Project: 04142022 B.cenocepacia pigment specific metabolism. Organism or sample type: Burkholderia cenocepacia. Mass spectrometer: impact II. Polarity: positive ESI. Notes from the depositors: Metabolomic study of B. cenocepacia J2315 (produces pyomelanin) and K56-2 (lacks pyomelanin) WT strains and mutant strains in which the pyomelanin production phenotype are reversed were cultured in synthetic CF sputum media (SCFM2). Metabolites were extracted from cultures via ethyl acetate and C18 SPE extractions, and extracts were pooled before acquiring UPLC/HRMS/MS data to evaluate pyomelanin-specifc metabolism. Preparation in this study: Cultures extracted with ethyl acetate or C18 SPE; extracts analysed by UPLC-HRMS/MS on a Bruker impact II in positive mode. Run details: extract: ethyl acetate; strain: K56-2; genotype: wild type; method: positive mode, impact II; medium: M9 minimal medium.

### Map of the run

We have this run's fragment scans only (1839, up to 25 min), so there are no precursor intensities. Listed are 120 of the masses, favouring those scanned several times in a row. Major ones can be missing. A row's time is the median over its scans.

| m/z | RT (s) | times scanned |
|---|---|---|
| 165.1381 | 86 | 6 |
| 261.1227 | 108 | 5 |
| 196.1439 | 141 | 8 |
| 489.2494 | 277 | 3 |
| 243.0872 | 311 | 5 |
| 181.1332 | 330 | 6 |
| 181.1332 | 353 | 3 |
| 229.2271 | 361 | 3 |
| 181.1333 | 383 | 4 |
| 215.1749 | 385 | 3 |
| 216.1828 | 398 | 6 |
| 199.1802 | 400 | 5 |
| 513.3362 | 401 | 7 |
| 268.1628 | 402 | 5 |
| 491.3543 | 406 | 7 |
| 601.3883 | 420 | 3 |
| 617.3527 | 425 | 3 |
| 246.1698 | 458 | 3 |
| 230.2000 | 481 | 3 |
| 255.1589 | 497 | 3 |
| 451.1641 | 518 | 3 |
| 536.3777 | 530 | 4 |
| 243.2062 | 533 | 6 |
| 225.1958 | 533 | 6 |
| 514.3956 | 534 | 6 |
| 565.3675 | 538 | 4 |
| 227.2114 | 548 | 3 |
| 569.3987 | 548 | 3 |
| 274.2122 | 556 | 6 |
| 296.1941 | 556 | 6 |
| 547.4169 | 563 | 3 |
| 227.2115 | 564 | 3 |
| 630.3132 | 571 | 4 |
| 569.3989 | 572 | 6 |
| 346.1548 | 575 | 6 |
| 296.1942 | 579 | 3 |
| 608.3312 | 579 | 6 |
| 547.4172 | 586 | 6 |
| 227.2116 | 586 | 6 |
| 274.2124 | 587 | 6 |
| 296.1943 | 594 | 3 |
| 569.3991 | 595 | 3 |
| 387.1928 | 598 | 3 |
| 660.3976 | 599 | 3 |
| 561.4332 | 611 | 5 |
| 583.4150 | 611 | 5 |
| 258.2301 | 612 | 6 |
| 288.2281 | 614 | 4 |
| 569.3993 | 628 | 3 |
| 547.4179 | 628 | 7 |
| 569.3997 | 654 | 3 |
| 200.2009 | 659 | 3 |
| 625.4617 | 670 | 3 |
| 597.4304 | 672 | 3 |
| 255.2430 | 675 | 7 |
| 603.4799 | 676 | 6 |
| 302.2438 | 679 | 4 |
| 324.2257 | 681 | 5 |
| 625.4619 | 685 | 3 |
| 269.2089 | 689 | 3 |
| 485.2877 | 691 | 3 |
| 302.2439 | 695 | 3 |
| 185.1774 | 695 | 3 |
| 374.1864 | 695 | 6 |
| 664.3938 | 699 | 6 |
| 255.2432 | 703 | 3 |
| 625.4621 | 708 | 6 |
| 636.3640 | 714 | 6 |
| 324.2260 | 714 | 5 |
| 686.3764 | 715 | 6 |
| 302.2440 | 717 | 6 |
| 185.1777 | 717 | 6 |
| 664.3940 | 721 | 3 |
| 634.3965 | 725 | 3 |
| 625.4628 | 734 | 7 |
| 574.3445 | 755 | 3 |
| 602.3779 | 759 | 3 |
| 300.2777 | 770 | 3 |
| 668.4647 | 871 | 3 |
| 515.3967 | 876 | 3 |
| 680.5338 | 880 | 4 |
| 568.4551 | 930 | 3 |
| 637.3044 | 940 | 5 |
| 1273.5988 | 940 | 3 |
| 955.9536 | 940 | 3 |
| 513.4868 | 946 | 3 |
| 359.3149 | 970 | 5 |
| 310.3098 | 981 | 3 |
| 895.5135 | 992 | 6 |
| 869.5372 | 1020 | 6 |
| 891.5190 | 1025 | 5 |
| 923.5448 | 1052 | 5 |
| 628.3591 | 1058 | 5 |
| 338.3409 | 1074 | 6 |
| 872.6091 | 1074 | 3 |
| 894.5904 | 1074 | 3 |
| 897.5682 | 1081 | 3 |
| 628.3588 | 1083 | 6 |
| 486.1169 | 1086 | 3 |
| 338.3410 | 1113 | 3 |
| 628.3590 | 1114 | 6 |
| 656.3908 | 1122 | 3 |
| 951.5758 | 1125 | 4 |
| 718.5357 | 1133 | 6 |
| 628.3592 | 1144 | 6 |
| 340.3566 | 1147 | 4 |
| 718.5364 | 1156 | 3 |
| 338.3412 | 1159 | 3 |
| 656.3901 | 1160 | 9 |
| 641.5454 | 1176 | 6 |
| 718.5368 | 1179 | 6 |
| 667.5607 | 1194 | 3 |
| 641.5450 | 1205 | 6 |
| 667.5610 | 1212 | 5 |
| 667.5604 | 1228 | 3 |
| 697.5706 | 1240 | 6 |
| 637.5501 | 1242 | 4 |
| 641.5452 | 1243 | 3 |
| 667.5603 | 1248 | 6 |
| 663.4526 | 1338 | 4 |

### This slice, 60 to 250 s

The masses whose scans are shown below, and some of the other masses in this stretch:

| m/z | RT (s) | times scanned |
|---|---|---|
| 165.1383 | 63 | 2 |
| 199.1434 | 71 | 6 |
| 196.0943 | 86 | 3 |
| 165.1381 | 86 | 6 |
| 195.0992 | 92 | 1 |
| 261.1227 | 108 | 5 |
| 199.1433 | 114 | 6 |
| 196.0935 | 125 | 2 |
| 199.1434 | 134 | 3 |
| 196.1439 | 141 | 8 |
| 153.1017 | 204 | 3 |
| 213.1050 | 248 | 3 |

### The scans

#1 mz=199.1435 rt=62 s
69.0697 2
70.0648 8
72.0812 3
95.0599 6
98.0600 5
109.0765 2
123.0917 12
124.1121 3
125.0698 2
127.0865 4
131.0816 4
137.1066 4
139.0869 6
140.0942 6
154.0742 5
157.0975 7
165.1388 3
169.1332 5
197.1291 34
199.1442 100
Ion C10H19N2O2+, likely [M+H]+ of C10H18N2O2; structure open. Estimated probability 0.81.
Peak formulas, by exact mass: 199.1442 C10H19N2O2+ precursor; 169.1332 C9H17N2O+ (loss of CH2O); 157.0975 C7H13N2O2+ (loss of C3H6); 139.0869 C7H11N2O+ (loss of C3H8O); 137.1066 C8H13N2+ (loss of C2H6O2); 131.0816 C5H11N2O2+ (loss of C5H8); 127.0865 C6H11N2O+ (loss of C4H8O); 125.0698 C6H9N2O+ (loss of C4H10O); 124.1121 C8H14N+ (loss of C2H5NO2); 123.0917 C7H11N2+ (loss of C3H8O2); 109.0765 C6H9N2+ (loss of C4H10O2); 98.0600 C5H8NO+; 95.0599 C5H7N2+; 72.0812 C4H10N+; 70.0648 C4H8N+; 69.0697 C5H9+
Candidates for C10H18N2O2 [M+H]+, with the chance of each: Cc1c(C(C)C)n(O)c(C(C)C)[n+]1[O-], p=0.06; CC1CC(=NO)C(C(C)C)CC1=NO, p=0.04; something else, p=0.90

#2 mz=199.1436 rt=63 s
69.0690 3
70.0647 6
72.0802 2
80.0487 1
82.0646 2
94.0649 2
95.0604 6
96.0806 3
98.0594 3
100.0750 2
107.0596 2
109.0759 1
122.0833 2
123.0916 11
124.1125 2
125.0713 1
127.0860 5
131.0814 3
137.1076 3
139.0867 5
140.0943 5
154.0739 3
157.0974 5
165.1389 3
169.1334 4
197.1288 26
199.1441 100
Ion C10H19N2O2+, likely [M+H]+ of C10H18N2O2; structure open. Estimated probability 0.81.
Peak formulas, by exact mass: 199.1441 C10H19N2O2+ precursor; 169.1334 C9H17N2O+ (loss of CH2O); 157.0974 C7H13N2O2+ (loss of C3H6); 139.0867 C7H11N2O+ (loss of C3H8O); 137.1076 C8H13N2+ (loss of C2H6O2); 131.0814 C5H11N2O2+ (loss of C5H8); 127.0860 C6H11N2O+ (loss of C4H8O); 125.0713 C6H9N2O+ (loss of C4H10O); 124.1125 C8H14N+ (loss of C2H5NO2); 123.0916 C7H11N2+ (loss of C3H8O2); 109.0759 C6H9N2+ (loss of C4H10O2); 107.0596 C6H7N2+; 100.0750 C5H10NO+ (loss of C5H9NO); 98.0594 C5H8NO+; 96.0806 C6H10N+; 95.0604 C5H7N2+; 94.0649 C6H8N+; 82.0646 C5H8N+; 80.0487 C5H6N+; 72.0802 C4H10N+; 70.0647 C4H8N+; 69.0690 C5H9+
Candidates for C10H18N2O2 [M+H]+, with the chance of each: Cc1c(C(C)C)n(O)c(C(C)C)[n+]1[O-], p=0.06; CC1CC(=NO)C(C(C)C)CC1=NO, p=0.04; something else, p=0.90

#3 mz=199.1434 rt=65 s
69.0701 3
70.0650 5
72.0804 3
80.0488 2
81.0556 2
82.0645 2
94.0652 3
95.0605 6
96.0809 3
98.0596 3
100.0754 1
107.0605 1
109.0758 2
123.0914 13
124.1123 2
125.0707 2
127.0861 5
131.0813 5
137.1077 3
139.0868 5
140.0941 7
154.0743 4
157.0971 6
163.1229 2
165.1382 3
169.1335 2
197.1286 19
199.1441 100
Ion C10H19N2O2+, likely [M+H]+ of C10H18N2O2; structure open. Estimated probability 0.82.
Peak formulas, by exact mass: 199.1441 C10H19N2O2+ precursor; 169.1335 C9H17N2O+ (loss of CH2O); 163.1229 C10H15N2+ (loss of 2 H2O); 157.0971 C7H13N2O2+ (loss of C3H6); 139.0868 C7H11N2O+ (loss of C3H8O); 137.1077 C8H13N2+ (loss of C2H6O2); 131.0813 C5H11N2O2+ (loss of C5H8); 127.0861 C6H11N2O+ (loss of C4H8O); 125.0707 C6H9N2O+ (loss of C4H10O); 124.1123 C8H14N+ (loss of C2H5NO2); 123.0914 C7H11N2+ (loss of C3H8O2); 109.0758 C6H9N2+ (loss of C4H10O2); 107.0605 C6H7N2+; 100.0754 C5H10NO+ (loss of C5H9NO); 98.0596 C5H8NO+; 96.0809 C6H10N+; 95.0605 C5H7N2+; 94.0652 C6H8N+; 82.0645 C5H8N+; 80.0488 C5H6N+; 72.0804 C4H10N+; 70.0650 C4H8N+; 69.0701 C5H9+
Candidates for C10H18N2O2 [M+H]+, with the chance of each: Cc1c(C(C)C)n(O)c(C(C)C)[n+]1[O-], p=0.06; CC1CC(=NO)C(C(C)C)CC1=NO, p=0.04; something else, p=0.90

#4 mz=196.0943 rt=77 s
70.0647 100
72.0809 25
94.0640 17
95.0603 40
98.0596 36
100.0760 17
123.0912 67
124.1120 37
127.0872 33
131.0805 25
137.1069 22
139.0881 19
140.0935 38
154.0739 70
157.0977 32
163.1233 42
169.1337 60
By mass alone: 127.0872 C6H11N2O+, 124.1120 C8H14N+, 123.0912 C7H11N2+, 100.0760 C5H10NO+, 72.0809 C4H10N+, 70.0647 C4H8N+. Often a marker: 70.0647 (proline immonium); isomers are possible.

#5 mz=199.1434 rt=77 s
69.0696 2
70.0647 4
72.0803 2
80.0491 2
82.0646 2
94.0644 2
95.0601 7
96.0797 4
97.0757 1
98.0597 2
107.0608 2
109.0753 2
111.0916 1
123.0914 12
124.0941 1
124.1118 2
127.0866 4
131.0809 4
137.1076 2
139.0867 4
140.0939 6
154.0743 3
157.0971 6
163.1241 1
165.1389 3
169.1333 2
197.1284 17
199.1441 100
Ion formula probably C10H19N2O2+. Estimated probability 0.76.
Peak formulas, by exact mass: 199.1441 C10H19N2O2+ precursor; 169.1333 C9H17N2O+ (loss of CH2O); 157.0971 C7H13N2O2+ (loss of C3H6); 139.0867 C7H11N2O+ (loss of C3H8O); 137.1076 C8H13N2+ (loss of C2H6O2); 131.0809 C5H11N2O2+ (loss of C5H8); 127.0866 C6H11N2O+ (loss of C4H8O); 124.1118 C8H14N+ (loss of C2H5NO2); 123.0914 C7H11N2+ (loss of C3H8O2); 111.0916 C6H11N2+ (loss of C4H8O2); 109.0753 C6H9N2+ (loss of C4H10O2); 107.0608 C6H7N2+; 98.0597 C5H8NO+; 97.0757 C5H9N2+; 96.0797 C6H10N+; 95.0601 C5H7N2+; 94.0644 C6H8N+; 82.0646 C5H8N+; 80.0491 C5H6N+; 72.0803 C4H10N+; 70.0647 C4H8N+; 69.0696 C5H9+

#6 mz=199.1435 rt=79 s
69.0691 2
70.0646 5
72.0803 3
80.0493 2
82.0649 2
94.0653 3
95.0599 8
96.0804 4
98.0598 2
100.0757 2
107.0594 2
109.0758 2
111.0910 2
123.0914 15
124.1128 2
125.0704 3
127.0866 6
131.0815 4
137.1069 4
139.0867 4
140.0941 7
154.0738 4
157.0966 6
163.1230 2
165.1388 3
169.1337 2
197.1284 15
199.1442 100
Ion formula probably C10H19N2O2+. Estimated probability 0.76.
Peak formulas, by exact mass: 199.1442 C10H19N2O2+ precursor; 169.1337 C9H17N2O+ (loss of CH2O); 163.1230 C10H15N2+ (loss of 2 H2O); 157.0966 C7H13N2O2+ (loss of C3H6); 139.0867 C7H11N2O+ (loss of C3H8O); 137.1069 C8H13N2+ (loss of C2H6O2); 131.0815 C5H11N2O2+ (loss of C5H8); 127.0866 C6H11N2O+ (loss of C4H8O); 125.0704 C6H9N2O+ (loss of C4H10O); 124.1128 C8H14N+ (loss of C2H5NO2); 123.0914 C7H11N2+ (loss of C3H8O2); 111.0910 C6H11N2+ (loss of C4H8O2); 109.0758 C6H9N2+ (loss of C4H10O2); 107.0594 C6H7N2+; 100.0757 C5H10NO+ (loss of C5H9NO); 98.0598 C5H8NO+; 96.0804 C6H10N+; 95.0599 C5H7N2+; 94.0653 C6H8N+; 82.0649 C5H8N+; 80.0493 C5H6N+; 72.0803 C4H10N+; 70.0646 C4H8N+; 69.0691 C5H9+

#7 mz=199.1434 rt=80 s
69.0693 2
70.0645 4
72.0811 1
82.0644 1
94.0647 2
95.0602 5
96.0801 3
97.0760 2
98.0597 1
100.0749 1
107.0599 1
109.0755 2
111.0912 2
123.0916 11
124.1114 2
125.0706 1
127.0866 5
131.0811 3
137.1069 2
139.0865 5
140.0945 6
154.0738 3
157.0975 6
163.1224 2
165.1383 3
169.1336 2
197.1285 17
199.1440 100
Ion formula probably C10H19N2O2+. Estimated probability 0.76.
Peak formulas, by exact mass: 199.1440 C10H19N2O2+ precursor; 169.1336 C9H17N2O+ (loss of CH2O); 163.1224 C10H15N2+ (loss of 2 H2O); 157.0975 C7H13N2O2+ (loss of C3H6); 139.0865 C7H11N2O+ (loss of C3H8O); 137.1069 C8H13N2+ (loss of C2H6O2); 131.0811 C5H11N2O2+ (loss of C5H8); 127.0866 C6H11N2O+ (loss of C4H8O); 125.0706 C6H9N2O+ (loss of C4H10O); 124.1114 C8H14N+ (loss of C2H5NO2); 123.0916 C7H11N2+ (loss of C3H8O2); 111.0912 C6H11N2+ (loss of C4H8O2); 109.0755 C6H9N2+ (loss of C4H10O2); 107.0599 C6H7N2+; 100.0749 C5H10NO+ (loss of C5H9NO); 98.0597 C5H8NO+; 97.0760 C5H9N2+; 96.0801 C6H10N+; 95.0602 C5H7N2+; 94.0647 C6H8N+; 82.0644 C5H8N+; 72.0811 C4H10N+; 70.0645 C4H8N+; 69.0693 C5H9+

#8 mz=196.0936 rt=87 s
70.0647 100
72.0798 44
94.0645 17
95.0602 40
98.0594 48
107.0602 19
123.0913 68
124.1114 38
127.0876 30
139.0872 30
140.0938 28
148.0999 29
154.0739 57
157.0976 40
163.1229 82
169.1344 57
By mass alone: 124.1114 C8H14N+, 123.0913 C7H11N2+, 72.0798 C4H10N+, 70.0647 C4H8N+. Often a marker: 70.0647 (proline immonium); isomers are possible.

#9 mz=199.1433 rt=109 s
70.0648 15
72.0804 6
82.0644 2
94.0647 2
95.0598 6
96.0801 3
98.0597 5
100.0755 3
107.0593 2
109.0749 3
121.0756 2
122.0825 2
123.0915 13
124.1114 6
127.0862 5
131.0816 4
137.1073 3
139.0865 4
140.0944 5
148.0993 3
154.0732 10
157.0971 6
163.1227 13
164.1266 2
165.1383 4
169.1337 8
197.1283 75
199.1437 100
Ion C10H19N2O2+, likely [M+H]+ of C10H18N2O2; structure open.

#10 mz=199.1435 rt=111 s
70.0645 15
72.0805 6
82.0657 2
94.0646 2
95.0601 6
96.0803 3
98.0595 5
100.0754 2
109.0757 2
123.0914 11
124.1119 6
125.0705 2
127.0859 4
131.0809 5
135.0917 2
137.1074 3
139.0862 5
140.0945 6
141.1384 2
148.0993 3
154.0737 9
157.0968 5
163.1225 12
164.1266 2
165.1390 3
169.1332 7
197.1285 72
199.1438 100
Ion C10H19N2O2+, likely [M+H]+ of C10H18N2O2; structure open.

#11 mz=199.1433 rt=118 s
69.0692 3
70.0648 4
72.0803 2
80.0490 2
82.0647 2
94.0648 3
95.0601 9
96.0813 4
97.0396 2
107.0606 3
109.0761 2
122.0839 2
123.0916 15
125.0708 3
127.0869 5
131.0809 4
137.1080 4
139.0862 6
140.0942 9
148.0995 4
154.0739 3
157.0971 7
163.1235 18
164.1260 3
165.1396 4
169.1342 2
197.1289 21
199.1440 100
Ion C10H19N2O2+, likely [M+H]+ of C10H18N2O2; structure open. Estimated probability 0.82.
Peak formulas, by exact mass: 199.1440 C10H19N2O2+ precursor; 169.1342 C9H17N2O+ (loss of CH2O); 163.1235 C10H15N2+ (loss of 2 H2O); 157.0971 C7H13N2O2+ (loss of C3H6); 148.0995 C9H12N2+•; 139.0862 C7H11N2O+ (loss of C3H8O); 137.1080 C8H13N2+ (loss of C2H6O2); 131.0809 C5H11N2O2+ (loss of C5H8); 127.0869 C6H11N2O+ (loss of C4H8O); 125.0708 C6H9N2O+ (loss of C4H10O); 123.0916 C7H11N2+ (loss of C3H8O2); 122.0839 C7H10N2+•; 109.0761 C6H9N2+ (loss of C4H10O2); 107.0606 C6H7N2+; 97.0396 C4H5N2O+; 96.0813 C6H10N+; 95.0601 C5H7N2+; 94.0648 C6H8N+; 82.0647 C5H8N+; 80.0490 C5H6N+; 72.0803 C4H10N+; 70.0648 C4H8N+; 69.0692 C5H9+
Candidates for C10H18N2O2 [M+H]+, with the chance of each: Cc1c(C(C)C)n(O)c(C(C)C)[n+]1[O-], p=0.06; CC1CC(=NO)C(C(C)C)CC1=NO, p=0.04; something else, p=0.90

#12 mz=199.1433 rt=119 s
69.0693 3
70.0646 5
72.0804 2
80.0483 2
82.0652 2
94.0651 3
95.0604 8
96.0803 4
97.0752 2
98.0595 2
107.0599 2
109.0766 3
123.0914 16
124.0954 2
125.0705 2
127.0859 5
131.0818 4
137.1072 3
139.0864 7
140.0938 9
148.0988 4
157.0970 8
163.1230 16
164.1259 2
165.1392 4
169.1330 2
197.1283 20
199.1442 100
Ion formula probably C10H19N2O2+. Estimated probability 0.76.
Peak formulas, by exact mass: 199.1442 C10H19N2O2+ precursor; 169.1330 C9H17N2O+ (loss of CH2O); 163.1230 C10H15N2+ (loss of 2 H2O); 157.0970 C7H13N2O2+ (loss of C3H6); 148.0988 C9H12N2+•; 139.0864 C7H11N2O+ (loss of C3H8O); 137.1072 C8H13N2+ (loss of C2H6O2); 131.0818 C5H11N2O2+ (loss of C5H8); 127.0859 C6H11N2O+ (loss of C4H8O); 125.0705 C6H9N2O+ (loss of C4H10O); 123.0914 C7H11N2+ (loss of C3H8O2); 109.0766 C6H9N2+ (loss of C4H10O2); 107.0599 C6H7N2+; 98.0595 C5H8NO+; 97.0752 C5H9N2+; 96.0803 C6H10N+; 95.0604 C5H7N2+; 94.0651 C6H8N+; 82.0652 C5H8N+; 72.0804 C4H10N+; 70.0646 C4H8N+; 69.0693 C5H9+

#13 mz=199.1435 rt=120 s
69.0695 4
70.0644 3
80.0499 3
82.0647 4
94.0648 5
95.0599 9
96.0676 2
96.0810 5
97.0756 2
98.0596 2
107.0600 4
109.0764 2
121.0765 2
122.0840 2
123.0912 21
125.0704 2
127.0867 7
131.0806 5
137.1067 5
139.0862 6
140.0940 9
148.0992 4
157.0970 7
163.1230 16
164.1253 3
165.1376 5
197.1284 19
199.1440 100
Ion C10H19N2O2+, likely [M+H]+ of C10H18N2O2; structure open. Estimated probability 0.82.
Peak formulas, by exact mass: 199.1440 C10H19N2O2+ precursor; 163.1230 C10H15N2+ (loss of 2 H2O); 157.0970 C7H13N2O2+ (loss of C3H6); 148.0992 C9H12N2+•; 139.0862 C7H11N2O+ (loss of C3H8O); 137.1067 C8H13N2+ (loss of C2H6O2); 131.0806 C5H11N2O2+ (loss of C5H8); 127.0867 C6H11N2O+ (loss of C4H8O); 125.0704 C6H9N2O+ (loss of C4H10O); 123.0912 C7H11N2+ (loss of C3H8O2); 122.0840 C7H10N2+•; 121.0765 C7H9N2+; 109.0764 C6H9N2+ (loss of C4H10O2); 107.0600 C6H7N2+; 98.0596 C5H8NO+; 97.0756 C5H9N2+; 96.0810 C6H10N+; 95.0599 C5H7N2+; 94.0648 C6H8N+; 82.0647 C5H8N+; 80.0499 C5H6N+; 70.0644 C4H8N+; 69.0695 C5H9+
Candidates for C10H18N2O2 [M+H]+, with the chance of each: Cc1c(C(C)C)n(O)c(C(C)C)[n+]1[O-], p=0.06; CC1CC(=NO)C(C(C)C)CC1=NO, p=0.04; something else, p=0.90

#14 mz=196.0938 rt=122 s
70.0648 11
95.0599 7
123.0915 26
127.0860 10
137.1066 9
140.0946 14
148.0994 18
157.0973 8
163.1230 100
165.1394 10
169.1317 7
By mass alone: 123.0915 C7H11N2+, 70.0648 C4H8N+.

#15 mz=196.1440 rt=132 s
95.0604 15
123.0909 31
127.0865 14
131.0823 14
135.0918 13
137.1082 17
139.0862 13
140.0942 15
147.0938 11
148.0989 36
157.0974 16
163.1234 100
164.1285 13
Ion C10H18N3O+, likely [M+H]+ of C10H17N3O; structure open.

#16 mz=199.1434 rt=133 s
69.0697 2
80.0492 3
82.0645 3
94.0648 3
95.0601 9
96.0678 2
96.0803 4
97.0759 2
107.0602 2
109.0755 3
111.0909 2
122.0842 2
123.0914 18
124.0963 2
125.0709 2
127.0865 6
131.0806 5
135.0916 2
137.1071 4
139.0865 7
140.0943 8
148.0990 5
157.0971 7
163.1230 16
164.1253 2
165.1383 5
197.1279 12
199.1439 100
Ion formula probably C10H19N2O2+. Estimated probability 0.76.
Peak formulas, by exact mass: 199.1439 C10H19N2O2+ precursor; 163.1230 C10H15N2+ (loss of 2 H2O); 157.0971 C7H13N2O2+ (loss of C3H6); 148.0990 C9H12N2+•; 139.0865 C7H11N2O+ (loss of C3H8O); 137.1071 C8H13N2+ (loss of C2H6O2); 135.0916 C8H11N2+; 131.0806 C5H11N2O2+ (loss of C5H8); 127.0865 C6H11N2O+ (loss of C4H8O); 125.0709 C6H9N2O+ (loss of C4H10O); 123.0914 C7H11N2+ (loss of C3H8O2); 122.0842 C7H10N2+•; 111.0909 C6H11N2+ (loss of C4H8O2); 109.0755 C6H9N2+ (loss of C4H10O2); 107.0602 C6H7N2+; 97.0759 C5H9N2+; 96.0803 C6H10N+; 95.0601 C5H7N2+; 94.0648 C6H8N+; 82.0645 C5H8N+; 80.0492 C5H6N+; 69.0697 C5H9+

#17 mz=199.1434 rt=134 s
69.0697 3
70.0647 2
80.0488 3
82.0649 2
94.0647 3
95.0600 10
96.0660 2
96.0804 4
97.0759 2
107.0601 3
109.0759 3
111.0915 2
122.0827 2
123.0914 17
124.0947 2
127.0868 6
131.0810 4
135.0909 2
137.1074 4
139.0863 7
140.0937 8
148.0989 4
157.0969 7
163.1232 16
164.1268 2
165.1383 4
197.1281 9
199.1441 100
Ion formula probably C10H19N2O2+. Estimated probability 0.76.
Peak formulas, by exact mass: 199.1441 C10H19N2O2+ precursor; 163.1232 C10H15N2+ (loss of 2 H2O); 157.0969 C7H13N2O2+ (loss of C3H6); 148.0989 C9H12N2+•; 139.0863 C7H11N2O+ (loss of C3H8O); 137.1074 C8H13N2+ (loss of C2H6O2); 135.0909 C8H11N2+; 131.0810 C5H11N2O2+ (loss of C5H8); 127.0868 C6H11N2O+ (loss of C4H8O); 123.0914 C7H11N2+ (loss of C3H8O2); 122.0827 C7H10N2+•; 111.0915 C6H11N2+ (loss of C4H8O2); 109.0759 C6H9N2+ (loss of C4H10O2); 107.0601 C6H7N2+; 97.0759 C5H9N2+; 96.0804 C6H10N+; 95.0600 C5H7N2+; 94.0647 C6H8N+; 82.0649 C5H8N+; 80.0488 C5H6N+; 70.0647 C4H8N+; 69.0697 C5H9+

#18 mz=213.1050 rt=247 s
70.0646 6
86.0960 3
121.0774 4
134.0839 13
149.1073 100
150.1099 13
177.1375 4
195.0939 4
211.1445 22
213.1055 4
Ion formula probably C10H17N2OS+. Estimated probability 0.60.
Peak formulas, by exact mass: 213.1055 C10H17N2OS+ precursor; 195.0939 C10H15N2S+ (loss of H2O); 149.1073 C9H13N2+ (loss of CH4OS); 134.0839 C8H10N2+•; 70.0646 C4H8N+

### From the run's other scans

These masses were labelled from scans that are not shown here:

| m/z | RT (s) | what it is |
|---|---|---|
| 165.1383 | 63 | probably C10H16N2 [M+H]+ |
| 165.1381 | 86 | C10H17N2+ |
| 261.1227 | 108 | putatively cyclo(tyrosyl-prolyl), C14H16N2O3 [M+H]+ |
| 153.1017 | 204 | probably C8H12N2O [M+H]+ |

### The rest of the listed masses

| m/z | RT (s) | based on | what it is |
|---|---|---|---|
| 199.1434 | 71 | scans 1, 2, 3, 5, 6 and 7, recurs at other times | probably C10H18N2O2 [M+H]+ (perhaps background, or a peak's tail) |
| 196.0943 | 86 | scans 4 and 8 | unlabelled |
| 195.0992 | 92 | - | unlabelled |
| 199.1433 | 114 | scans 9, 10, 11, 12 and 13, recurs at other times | probably C10H18N2O2 [M+H]+ (perhaps background, or a peak's tail) |
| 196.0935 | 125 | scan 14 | unlabelled |
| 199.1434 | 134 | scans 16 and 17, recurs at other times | tentatively C10H19N2O2+ (perhaps background, or a peak's tail) |
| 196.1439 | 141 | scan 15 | probably C10H17N3O [M+H]+ |
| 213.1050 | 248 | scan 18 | tentatively C10H17N2OS+ |